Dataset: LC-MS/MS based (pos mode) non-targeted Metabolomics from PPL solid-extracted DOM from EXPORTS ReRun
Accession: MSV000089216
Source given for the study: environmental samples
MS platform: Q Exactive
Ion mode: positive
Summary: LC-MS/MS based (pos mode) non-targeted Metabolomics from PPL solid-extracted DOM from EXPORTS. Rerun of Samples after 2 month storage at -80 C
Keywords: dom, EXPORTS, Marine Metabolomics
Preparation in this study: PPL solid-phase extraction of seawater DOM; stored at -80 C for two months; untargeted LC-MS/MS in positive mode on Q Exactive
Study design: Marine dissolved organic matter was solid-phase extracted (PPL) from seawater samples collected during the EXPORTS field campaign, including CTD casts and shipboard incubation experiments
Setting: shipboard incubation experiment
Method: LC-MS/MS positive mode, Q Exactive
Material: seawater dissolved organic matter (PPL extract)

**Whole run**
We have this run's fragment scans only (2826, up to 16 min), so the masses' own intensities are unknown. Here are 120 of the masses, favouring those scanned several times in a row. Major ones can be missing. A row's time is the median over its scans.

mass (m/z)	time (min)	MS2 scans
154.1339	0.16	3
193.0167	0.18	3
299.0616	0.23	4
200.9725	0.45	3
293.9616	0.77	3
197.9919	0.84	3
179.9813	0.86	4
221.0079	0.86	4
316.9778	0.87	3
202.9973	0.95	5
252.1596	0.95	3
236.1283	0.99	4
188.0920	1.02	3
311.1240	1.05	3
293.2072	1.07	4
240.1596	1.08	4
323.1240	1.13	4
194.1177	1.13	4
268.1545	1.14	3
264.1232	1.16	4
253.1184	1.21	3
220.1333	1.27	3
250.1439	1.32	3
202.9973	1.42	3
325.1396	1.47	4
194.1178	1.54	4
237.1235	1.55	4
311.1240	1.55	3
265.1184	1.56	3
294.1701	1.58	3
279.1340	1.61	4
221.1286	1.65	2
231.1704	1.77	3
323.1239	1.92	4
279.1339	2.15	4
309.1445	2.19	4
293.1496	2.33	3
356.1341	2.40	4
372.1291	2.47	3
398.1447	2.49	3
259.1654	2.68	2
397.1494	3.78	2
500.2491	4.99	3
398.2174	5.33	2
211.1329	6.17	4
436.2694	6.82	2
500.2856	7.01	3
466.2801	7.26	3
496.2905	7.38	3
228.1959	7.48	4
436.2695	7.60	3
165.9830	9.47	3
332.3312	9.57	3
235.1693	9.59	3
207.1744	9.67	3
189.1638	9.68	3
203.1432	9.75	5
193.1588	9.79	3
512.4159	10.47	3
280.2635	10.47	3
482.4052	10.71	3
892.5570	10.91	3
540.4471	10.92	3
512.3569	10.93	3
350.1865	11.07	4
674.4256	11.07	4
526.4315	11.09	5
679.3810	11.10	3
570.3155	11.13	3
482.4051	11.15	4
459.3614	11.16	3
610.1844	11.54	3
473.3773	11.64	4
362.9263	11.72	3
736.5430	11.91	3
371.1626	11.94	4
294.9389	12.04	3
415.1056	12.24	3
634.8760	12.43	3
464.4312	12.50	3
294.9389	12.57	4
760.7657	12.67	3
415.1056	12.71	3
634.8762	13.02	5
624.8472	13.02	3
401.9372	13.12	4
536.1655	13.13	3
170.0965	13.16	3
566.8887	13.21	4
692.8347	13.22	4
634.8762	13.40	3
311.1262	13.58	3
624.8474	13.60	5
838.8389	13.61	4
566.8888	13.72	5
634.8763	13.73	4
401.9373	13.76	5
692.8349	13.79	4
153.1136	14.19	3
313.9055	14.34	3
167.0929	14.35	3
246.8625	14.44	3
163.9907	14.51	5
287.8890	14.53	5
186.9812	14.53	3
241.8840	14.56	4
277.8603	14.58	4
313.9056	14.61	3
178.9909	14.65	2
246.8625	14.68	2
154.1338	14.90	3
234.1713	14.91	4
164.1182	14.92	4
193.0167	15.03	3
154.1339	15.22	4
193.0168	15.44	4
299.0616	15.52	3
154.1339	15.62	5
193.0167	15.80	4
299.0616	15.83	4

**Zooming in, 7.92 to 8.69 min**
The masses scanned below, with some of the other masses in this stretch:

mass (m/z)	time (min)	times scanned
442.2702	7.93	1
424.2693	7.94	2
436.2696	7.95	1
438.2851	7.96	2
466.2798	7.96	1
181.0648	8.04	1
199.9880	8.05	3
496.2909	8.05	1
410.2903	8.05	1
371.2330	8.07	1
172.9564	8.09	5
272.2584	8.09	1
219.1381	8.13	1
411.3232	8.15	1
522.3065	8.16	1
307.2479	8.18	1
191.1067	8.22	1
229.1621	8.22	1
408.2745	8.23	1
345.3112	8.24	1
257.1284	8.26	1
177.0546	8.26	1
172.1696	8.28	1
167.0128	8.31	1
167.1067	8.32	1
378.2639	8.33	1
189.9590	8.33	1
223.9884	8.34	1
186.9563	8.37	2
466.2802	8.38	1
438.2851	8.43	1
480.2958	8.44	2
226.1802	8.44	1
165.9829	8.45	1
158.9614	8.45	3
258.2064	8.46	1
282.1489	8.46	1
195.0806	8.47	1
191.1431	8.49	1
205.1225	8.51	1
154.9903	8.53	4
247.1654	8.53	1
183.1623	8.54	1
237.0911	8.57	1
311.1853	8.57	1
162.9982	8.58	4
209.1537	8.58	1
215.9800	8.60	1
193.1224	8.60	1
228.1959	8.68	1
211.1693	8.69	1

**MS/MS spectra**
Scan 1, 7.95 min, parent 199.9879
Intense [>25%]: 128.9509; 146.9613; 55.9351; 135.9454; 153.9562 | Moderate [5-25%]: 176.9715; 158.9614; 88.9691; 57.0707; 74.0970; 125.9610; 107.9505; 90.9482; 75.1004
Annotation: Reads as inorganic or metal-containing ion.

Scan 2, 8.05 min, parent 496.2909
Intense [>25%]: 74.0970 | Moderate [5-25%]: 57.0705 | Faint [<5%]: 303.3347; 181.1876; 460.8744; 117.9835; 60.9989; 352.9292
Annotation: Formula candidates: C26H42NO8+ 0.50. If C26H42NO8+: assigned product ions: 74.0970 C4H12N+, 57.0705 C4H9+.

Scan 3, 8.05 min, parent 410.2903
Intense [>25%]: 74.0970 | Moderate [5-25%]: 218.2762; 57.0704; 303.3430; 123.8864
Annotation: The ion is C23H40NO5+.
Annotated peaks: m/z 74.0970 C4H12N+ | m/z 57.0704 C4H9+

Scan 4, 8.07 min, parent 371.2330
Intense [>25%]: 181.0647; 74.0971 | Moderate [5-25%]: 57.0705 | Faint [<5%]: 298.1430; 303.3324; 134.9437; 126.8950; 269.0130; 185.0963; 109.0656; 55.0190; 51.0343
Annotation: Best ion formula, uncertain: C22H31N2O3+.
Annotated peaks: m/z 181.0647 C13H9O+ (C9H22N2O2 lost) | m/z 74.0971 C4H12N+ | m/z 57.0705 C4H9+

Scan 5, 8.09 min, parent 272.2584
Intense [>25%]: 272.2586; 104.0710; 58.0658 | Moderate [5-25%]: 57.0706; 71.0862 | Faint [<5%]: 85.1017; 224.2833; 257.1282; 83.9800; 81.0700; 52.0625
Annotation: Likely 2-(Dodecyldimethylammonio)acetate, CCCCCCCCCCCC[N+](C)(C)CC(=O)[O-] or a close isomer (C16H33NO2, [M+H]+).
Annotated peaks: m/z 272.2586 C16H34NO2+ precursor | m/z 104.0710 C4H10NO2+ (C12H24 lost) | m/z 85.1017 C6H13+ (C10H21NO2 lost) | m/z 71.0862 C5H11+ | m/z 58.0658 C3H8N+ | m/z 57.0706 C4H9+

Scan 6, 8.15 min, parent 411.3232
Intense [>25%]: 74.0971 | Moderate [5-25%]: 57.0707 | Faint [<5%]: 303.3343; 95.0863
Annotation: By mass alone: 74.0971 C4H12N+.

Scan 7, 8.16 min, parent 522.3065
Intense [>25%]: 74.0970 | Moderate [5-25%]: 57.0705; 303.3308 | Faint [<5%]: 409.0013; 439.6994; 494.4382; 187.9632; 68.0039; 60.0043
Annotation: The ion is C28H44NO8+. This scan alone may not settle the call.
Annotated peaks: m/z 74.0970 C4H12N+ | m/z 57.0705 C4H9+
Ranked candidates for C28H43NO8 [M+H]+: CCC(C)NC(Cc1ccc(OC(=O)C(C)(C)C)c(OC(=O)C(C)(C)C)c1)(OC(=O)C(C)(C)C)C(=O)O 15% | CCC(C)NC(Cc1ccc(OC(=O)C(C)(C)C)c(OC(=O)C(C)(C)C)c1)(OC(=O)C(C)CC)C(=O)O 4% | CCC(C)NC(Cc1ccc(OC(=O)C(C)(C)C)c(OC(=O)C(C)(C)C)c1)(OC(=O)CC(C)C)C(=O)O 3% | other 78%

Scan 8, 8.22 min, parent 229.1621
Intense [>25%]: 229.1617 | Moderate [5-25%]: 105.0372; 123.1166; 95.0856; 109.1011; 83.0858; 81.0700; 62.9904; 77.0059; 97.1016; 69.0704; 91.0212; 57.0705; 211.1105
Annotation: Best ion formula, uncertain: C13H25OS+.
Annotated peaks: m/z 229.1617 C13H25OS+ precursor | m/z 123.1166 C9H15+ (C4H10OS lost) | m/z 109.1011 C8H13+ (C5H12OS lost) | m/z 105.0372 C4H9OS+ (C9H16 lost) | m/z 97.1016 C7H13+ (C6H12OS lost) | m/z 95.0856 C7H11+ (C6H14OS lost) | m/z 91.0212 C3H7OS+ (C10H18 lost) | m/z 83.0858 C6H11+ (C7H14OS lost) | m/z 81.0700 C6H9+ (C7H16OS lost) | m/z 77.0059 C2H5OS+ (C11H20 lost) | m/z 69.0704 C5H9+ (C8H16OS lost) | m/z 62.9904 CH3OS+ (C12H22 lost) | m/z 57.0705 C4H9+ (C9H16OS lost)

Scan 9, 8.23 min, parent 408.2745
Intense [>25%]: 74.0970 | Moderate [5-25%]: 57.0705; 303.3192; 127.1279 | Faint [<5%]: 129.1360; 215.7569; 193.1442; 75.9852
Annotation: Best ion formula, uncertain: C23H38NO5+. This scan alone may not settle the call.
Annotated peaks: m/z 193.1442 C9H21O4+ | m/z 74.0970 C4H12N+ | m/z 57.0705 C4H9+
Ranked candidates for C23H34O5 [M+NH4]+: Treprostinil, CCCCCC(O)CCC1C(O)CC2Cc3c(cccc3OCC(=O)O)CC21 27% | other 73%

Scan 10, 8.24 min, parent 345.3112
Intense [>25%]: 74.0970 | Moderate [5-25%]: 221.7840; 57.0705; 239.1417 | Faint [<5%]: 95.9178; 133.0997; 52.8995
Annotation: Best ion formula, uncertain: C19H41N2O3+.
Annotated peaks: m/z 74.0970 C4H12N+ | m/z 57.0705 C4H9+

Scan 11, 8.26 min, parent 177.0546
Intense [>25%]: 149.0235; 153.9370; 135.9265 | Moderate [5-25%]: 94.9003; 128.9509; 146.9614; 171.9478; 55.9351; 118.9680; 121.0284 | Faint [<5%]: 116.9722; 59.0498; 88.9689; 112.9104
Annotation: Tentatively Monoethyl phthalate, CCOC(=O)c1ccccc1C(=O)O (C10H10O4, [M+H-H2O]+). Some main peaks are unassigned, so the spectrum may be mixed.

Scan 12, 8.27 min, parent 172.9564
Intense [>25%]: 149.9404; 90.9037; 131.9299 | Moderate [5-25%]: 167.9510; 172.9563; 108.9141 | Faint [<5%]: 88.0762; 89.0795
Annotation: Reads as inorganic or metal-containing ion.

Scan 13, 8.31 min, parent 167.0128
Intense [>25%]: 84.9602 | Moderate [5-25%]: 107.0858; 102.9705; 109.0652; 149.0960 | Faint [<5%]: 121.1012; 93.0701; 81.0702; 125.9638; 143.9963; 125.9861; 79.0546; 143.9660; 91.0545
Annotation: Probably not a sample metabolite as such: calcium adduct ion, CaC5H7N2O2+.

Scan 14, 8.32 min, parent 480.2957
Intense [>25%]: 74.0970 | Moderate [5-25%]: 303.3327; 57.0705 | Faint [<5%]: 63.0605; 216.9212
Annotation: Best ion formula, uncertain: C26H42NO7+. This scan alone may not settle the call.
Annotated peaks: m/z 74.0970 C4H12N+ | m/z 57.0705 C4H9+

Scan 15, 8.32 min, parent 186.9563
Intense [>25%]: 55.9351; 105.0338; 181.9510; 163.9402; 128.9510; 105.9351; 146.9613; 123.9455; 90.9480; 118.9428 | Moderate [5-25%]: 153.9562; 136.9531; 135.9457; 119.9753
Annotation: Reads as inorganic or metal-containing ion.

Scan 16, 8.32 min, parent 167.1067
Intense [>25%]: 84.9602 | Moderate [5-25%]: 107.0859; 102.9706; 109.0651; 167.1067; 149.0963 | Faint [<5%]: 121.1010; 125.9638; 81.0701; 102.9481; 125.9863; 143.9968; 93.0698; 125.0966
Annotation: C10H15O2+; most likely C10H14O2 as [M+H]+. No structure assigned. Some main peaks are unassigned, so the spectrum may be mixed.

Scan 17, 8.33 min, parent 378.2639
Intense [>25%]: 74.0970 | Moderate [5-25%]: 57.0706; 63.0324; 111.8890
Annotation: C22H36NO4+; most likely C22H35NO4 as [M+H]+. No structure assigned.
Annotated peaks: m/z 74.0970 C4H12N+ | m/z 57.0706 C4H9+
Ranked candidates for C22H35NO4 [M+H]+: 4-[11-(butylamino)-11-oxoundecoxy]benzoic acid, CCCCNC(=O)CCCCCCCCCCOc1ccc(C(=O)O)cc1 44% | CCN(CC)CCc1ccc(OC(=O)C(C)(C)C)c(OC(=O)C(C)(C)C)c1 6% | other 50%

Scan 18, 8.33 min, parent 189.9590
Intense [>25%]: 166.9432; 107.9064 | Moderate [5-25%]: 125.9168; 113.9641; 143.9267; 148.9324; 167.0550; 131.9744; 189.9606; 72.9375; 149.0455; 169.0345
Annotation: Reads as inorganic or metal-containing ion.

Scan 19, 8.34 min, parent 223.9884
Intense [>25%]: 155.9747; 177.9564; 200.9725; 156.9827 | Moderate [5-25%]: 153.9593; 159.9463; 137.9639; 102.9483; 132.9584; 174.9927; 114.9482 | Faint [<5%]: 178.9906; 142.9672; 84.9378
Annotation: Reads as inorganic or metal-containing ion.

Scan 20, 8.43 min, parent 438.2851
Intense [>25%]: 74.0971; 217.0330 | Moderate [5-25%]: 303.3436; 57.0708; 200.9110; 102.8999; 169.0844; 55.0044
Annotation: Best ion formula, uncertain: C24H40NO6+. This scan alone may not settle the call.
Annotated peaks: m/z 74.0971 C4H12N+ | m/z 57.0708 C4H9+

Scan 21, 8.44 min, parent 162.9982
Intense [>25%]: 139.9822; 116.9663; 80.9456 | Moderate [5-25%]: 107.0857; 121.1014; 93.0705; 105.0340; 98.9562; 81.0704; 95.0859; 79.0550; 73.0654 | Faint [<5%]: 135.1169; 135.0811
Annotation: Reads as inorganic or metal-containing ion. This scan alone may not settle the call.

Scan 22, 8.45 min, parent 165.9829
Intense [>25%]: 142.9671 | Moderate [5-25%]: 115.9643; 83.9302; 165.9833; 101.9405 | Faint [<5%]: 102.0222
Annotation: Reads as inorganic or metal-containing ion.

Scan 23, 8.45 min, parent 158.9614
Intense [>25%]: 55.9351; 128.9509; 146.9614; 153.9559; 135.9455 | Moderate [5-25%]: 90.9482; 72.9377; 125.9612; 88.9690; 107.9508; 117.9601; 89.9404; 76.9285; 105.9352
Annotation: Reads as salt cluster ion.

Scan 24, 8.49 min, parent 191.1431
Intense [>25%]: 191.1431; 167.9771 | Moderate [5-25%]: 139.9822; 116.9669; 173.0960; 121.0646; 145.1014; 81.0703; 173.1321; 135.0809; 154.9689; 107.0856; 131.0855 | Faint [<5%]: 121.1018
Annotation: The ion is C13H19O+.

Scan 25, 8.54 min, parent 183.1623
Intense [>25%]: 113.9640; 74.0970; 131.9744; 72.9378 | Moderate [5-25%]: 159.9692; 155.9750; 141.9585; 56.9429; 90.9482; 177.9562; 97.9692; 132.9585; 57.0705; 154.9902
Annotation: By mass alone: 74.0970 C4H12N+.

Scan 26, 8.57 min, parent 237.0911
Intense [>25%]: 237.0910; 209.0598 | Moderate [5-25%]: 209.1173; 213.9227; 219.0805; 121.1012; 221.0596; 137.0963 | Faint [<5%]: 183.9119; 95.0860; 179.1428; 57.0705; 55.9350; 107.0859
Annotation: C16H13O2+; most likely C16H12O2 as [M+H]+. No structure assigned.
Annotated peaks: m/z 237.0910 C16H13O2+ precursor | m/z 221.0596 C15H9O2+ (CH4 lost) | m/z 219.0805 C16H11O+ (H2O lost) | m/z 209.0598 C14H9O2+ (C2H4 lost)
Ranked candidates for C16H12O2 [M+H]+: 2-Ethylanthraquinone, CCc1ccc2c(c1)C(=O)c1ccccc1C2=O 9% | 1-prop-2-enylxanthen-9-one, C=CCc1cccc2oc3ccccc3c(=O)c12 5% | other 86%

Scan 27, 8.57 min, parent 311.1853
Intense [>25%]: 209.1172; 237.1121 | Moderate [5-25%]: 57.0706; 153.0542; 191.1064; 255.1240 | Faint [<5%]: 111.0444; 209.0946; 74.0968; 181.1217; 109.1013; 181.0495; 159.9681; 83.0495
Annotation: C17H27O5+; most likely C17H26O5 as [M+H]+. No structure assigned.
Annotated peaks: m/z 255.1240 C13H19O5+ (C4H8 lost) | m/z 237.1121 C13H17O4+ (C4H10O lost) | m/z 209.1172 C12H17O3+ (C5H10O2 lost) | m/z 191.1064 C12H15O2+ (C5H12O3 lost) | m/z 153.0542 C8H9O3+ (C9H18O2 lost) | m/z 111.0444 C6H7O2+ | m/z 57.0706 C4H9+

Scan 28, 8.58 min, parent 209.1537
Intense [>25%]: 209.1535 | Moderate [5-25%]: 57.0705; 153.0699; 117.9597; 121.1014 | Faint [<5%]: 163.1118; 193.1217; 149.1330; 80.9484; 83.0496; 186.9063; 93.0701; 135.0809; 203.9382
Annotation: The ion is C13H21O2+.
Annotated peaks: m/z 209.1535 C13H21O2+ precursor | m/z 163.1118 C11H15O+ (C2H6O lost) | m/z 149.1330 C11H17+ (C2H4O2 lost) | m/z 135.0809 C9H11O+ (C4H10O lost) | m/z 121.1014 C9H13+ (C4H8O2 lost) | m/z 93.0701 C7H9+ (C6H12O2 lost) | m/z 83.0496 C5H7O+ (C8H14O lost) | m/z 57.0705 C4H9+ (C9H12O2 lost)

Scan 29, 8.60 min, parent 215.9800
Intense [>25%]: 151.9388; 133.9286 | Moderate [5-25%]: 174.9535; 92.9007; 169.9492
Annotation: Reads as inorganic or metal-containing ion.

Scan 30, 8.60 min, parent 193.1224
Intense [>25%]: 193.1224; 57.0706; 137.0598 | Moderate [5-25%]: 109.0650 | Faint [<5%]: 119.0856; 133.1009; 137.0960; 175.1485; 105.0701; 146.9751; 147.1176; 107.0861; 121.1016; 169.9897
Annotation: C12H17O2+; most likely C12H16O2 as [M+H]+. No structure assigned.
Annotated peaks: m/z 193.1224 C12H17O2+ precursor | m/z 137.0960 C9H13O+ (C3H4O lost) | m/z 137.0598 C8H9O2+ (C4H8 lost) | m/z 133.1009 C10H13+ (C2H4O2 lost) | m/z 119.0856 C9H11+ (C3H6O2 lost) | m/z 109.0650 C7H9O+ (C5H8O lost) | m/z 57.0706 C4H9+ (C8H8O2 lost)
Ranked candidates for C12H16O2 [M+H]+: 3-tert-butyl-4-methoxybenzaldehyde, COc1ccc(C=O)cc1C(C)(C)C 10% | 5-tert-butyl-2-methoxybenzaldehyde, COc1ccc(C(C)(C)C)cc1C=O 5% | other 85%

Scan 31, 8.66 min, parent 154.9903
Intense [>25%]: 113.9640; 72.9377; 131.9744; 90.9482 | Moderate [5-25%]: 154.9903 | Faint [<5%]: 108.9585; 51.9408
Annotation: Reads as inorganic or metal-containing ion.

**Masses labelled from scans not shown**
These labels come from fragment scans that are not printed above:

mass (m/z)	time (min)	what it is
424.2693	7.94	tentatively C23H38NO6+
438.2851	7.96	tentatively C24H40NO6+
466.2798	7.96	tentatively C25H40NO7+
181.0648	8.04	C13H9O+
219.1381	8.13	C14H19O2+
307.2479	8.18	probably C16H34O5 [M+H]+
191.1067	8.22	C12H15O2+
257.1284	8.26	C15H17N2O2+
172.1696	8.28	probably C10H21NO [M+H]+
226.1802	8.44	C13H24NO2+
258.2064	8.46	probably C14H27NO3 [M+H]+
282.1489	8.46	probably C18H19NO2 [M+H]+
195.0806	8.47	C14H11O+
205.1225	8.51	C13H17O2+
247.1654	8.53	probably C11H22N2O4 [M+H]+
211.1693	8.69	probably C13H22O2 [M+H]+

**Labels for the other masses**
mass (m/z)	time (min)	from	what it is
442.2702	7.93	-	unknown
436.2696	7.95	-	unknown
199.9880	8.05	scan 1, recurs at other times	probably an inorganic or metal-containing ion (perhaps background, or a peak's tail)
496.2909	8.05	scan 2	unknown
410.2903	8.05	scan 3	C23H40NO5+
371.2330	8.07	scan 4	tentatively C22H31N2O3+
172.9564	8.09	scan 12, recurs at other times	probably an inorganic or metal-containing ion (perhaps background, or a peak's tail)
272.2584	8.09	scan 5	likely 2-(Dodecyldimethylammonio)acetate or an isomer, C16H33NO2 [M+H]+, usually a lab contaminant
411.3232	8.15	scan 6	unknown
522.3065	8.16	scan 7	probably C28H44NO8+
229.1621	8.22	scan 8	tentatively C13H25OS+
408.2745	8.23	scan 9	tentatively C23H38NO5+
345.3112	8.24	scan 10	tentatively C19H41N2O3+
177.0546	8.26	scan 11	tentatively Monoethyl phthalate, C10H10O4 [M+H-H2O]+ (the spectrum may be mixed), usually a lab contaminant
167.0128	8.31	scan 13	probably a calcium adduct ion
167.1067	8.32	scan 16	probably C10H14O2 [M+H]+ (the spectrum may be mixed)
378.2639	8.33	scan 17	probably C22H35NO4 [M+H]+
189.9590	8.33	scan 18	probably an inorganic or metal-containing ion
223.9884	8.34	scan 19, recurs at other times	probably an inorganic or metal-containing ion (perhaps background, or a peak's tail)
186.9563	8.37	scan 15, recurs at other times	probably an inorganic or metal-containing ion (perhaps background, or a peak's tail)
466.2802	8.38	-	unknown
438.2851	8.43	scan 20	tentatively C24H40NO6+
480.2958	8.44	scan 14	tentatively C26H42NO7+
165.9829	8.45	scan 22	probably an inorganic or metal-containing ion
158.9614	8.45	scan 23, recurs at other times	probably a salt cluster ion (perhaps background, or a peak's tail)
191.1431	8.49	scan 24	probably C13H19O+
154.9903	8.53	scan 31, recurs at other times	probably an inorganic or metal-containing ion (perhaps background, or a peak's tail)
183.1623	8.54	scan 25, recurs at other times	unknown (perhaps background, or a peak's tail)
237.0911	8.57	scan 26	probably C16H12O2 [M+H]+
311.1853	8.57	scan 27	probably C17H26O5 [M+H]+
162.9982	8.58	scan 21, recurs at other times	probably an inorganic or metal-containing ion (perhaps background, or a peak's tail)
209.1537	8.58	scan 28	C13H21O2+
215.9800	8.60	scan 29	probably an inorganic or metal-containing ion
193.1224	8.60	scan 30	probably C12H16O2 [M+H]+
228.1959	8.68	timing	probably [M+NH4]+ of the molecule that gives 211.1693 (C13H22O2)

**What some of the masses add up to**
- At 8.69 min, 2 masses probably come from one molecule, C13H22O2: 211.1693 [M+H]+ and 228.1959 [M+NH4]+.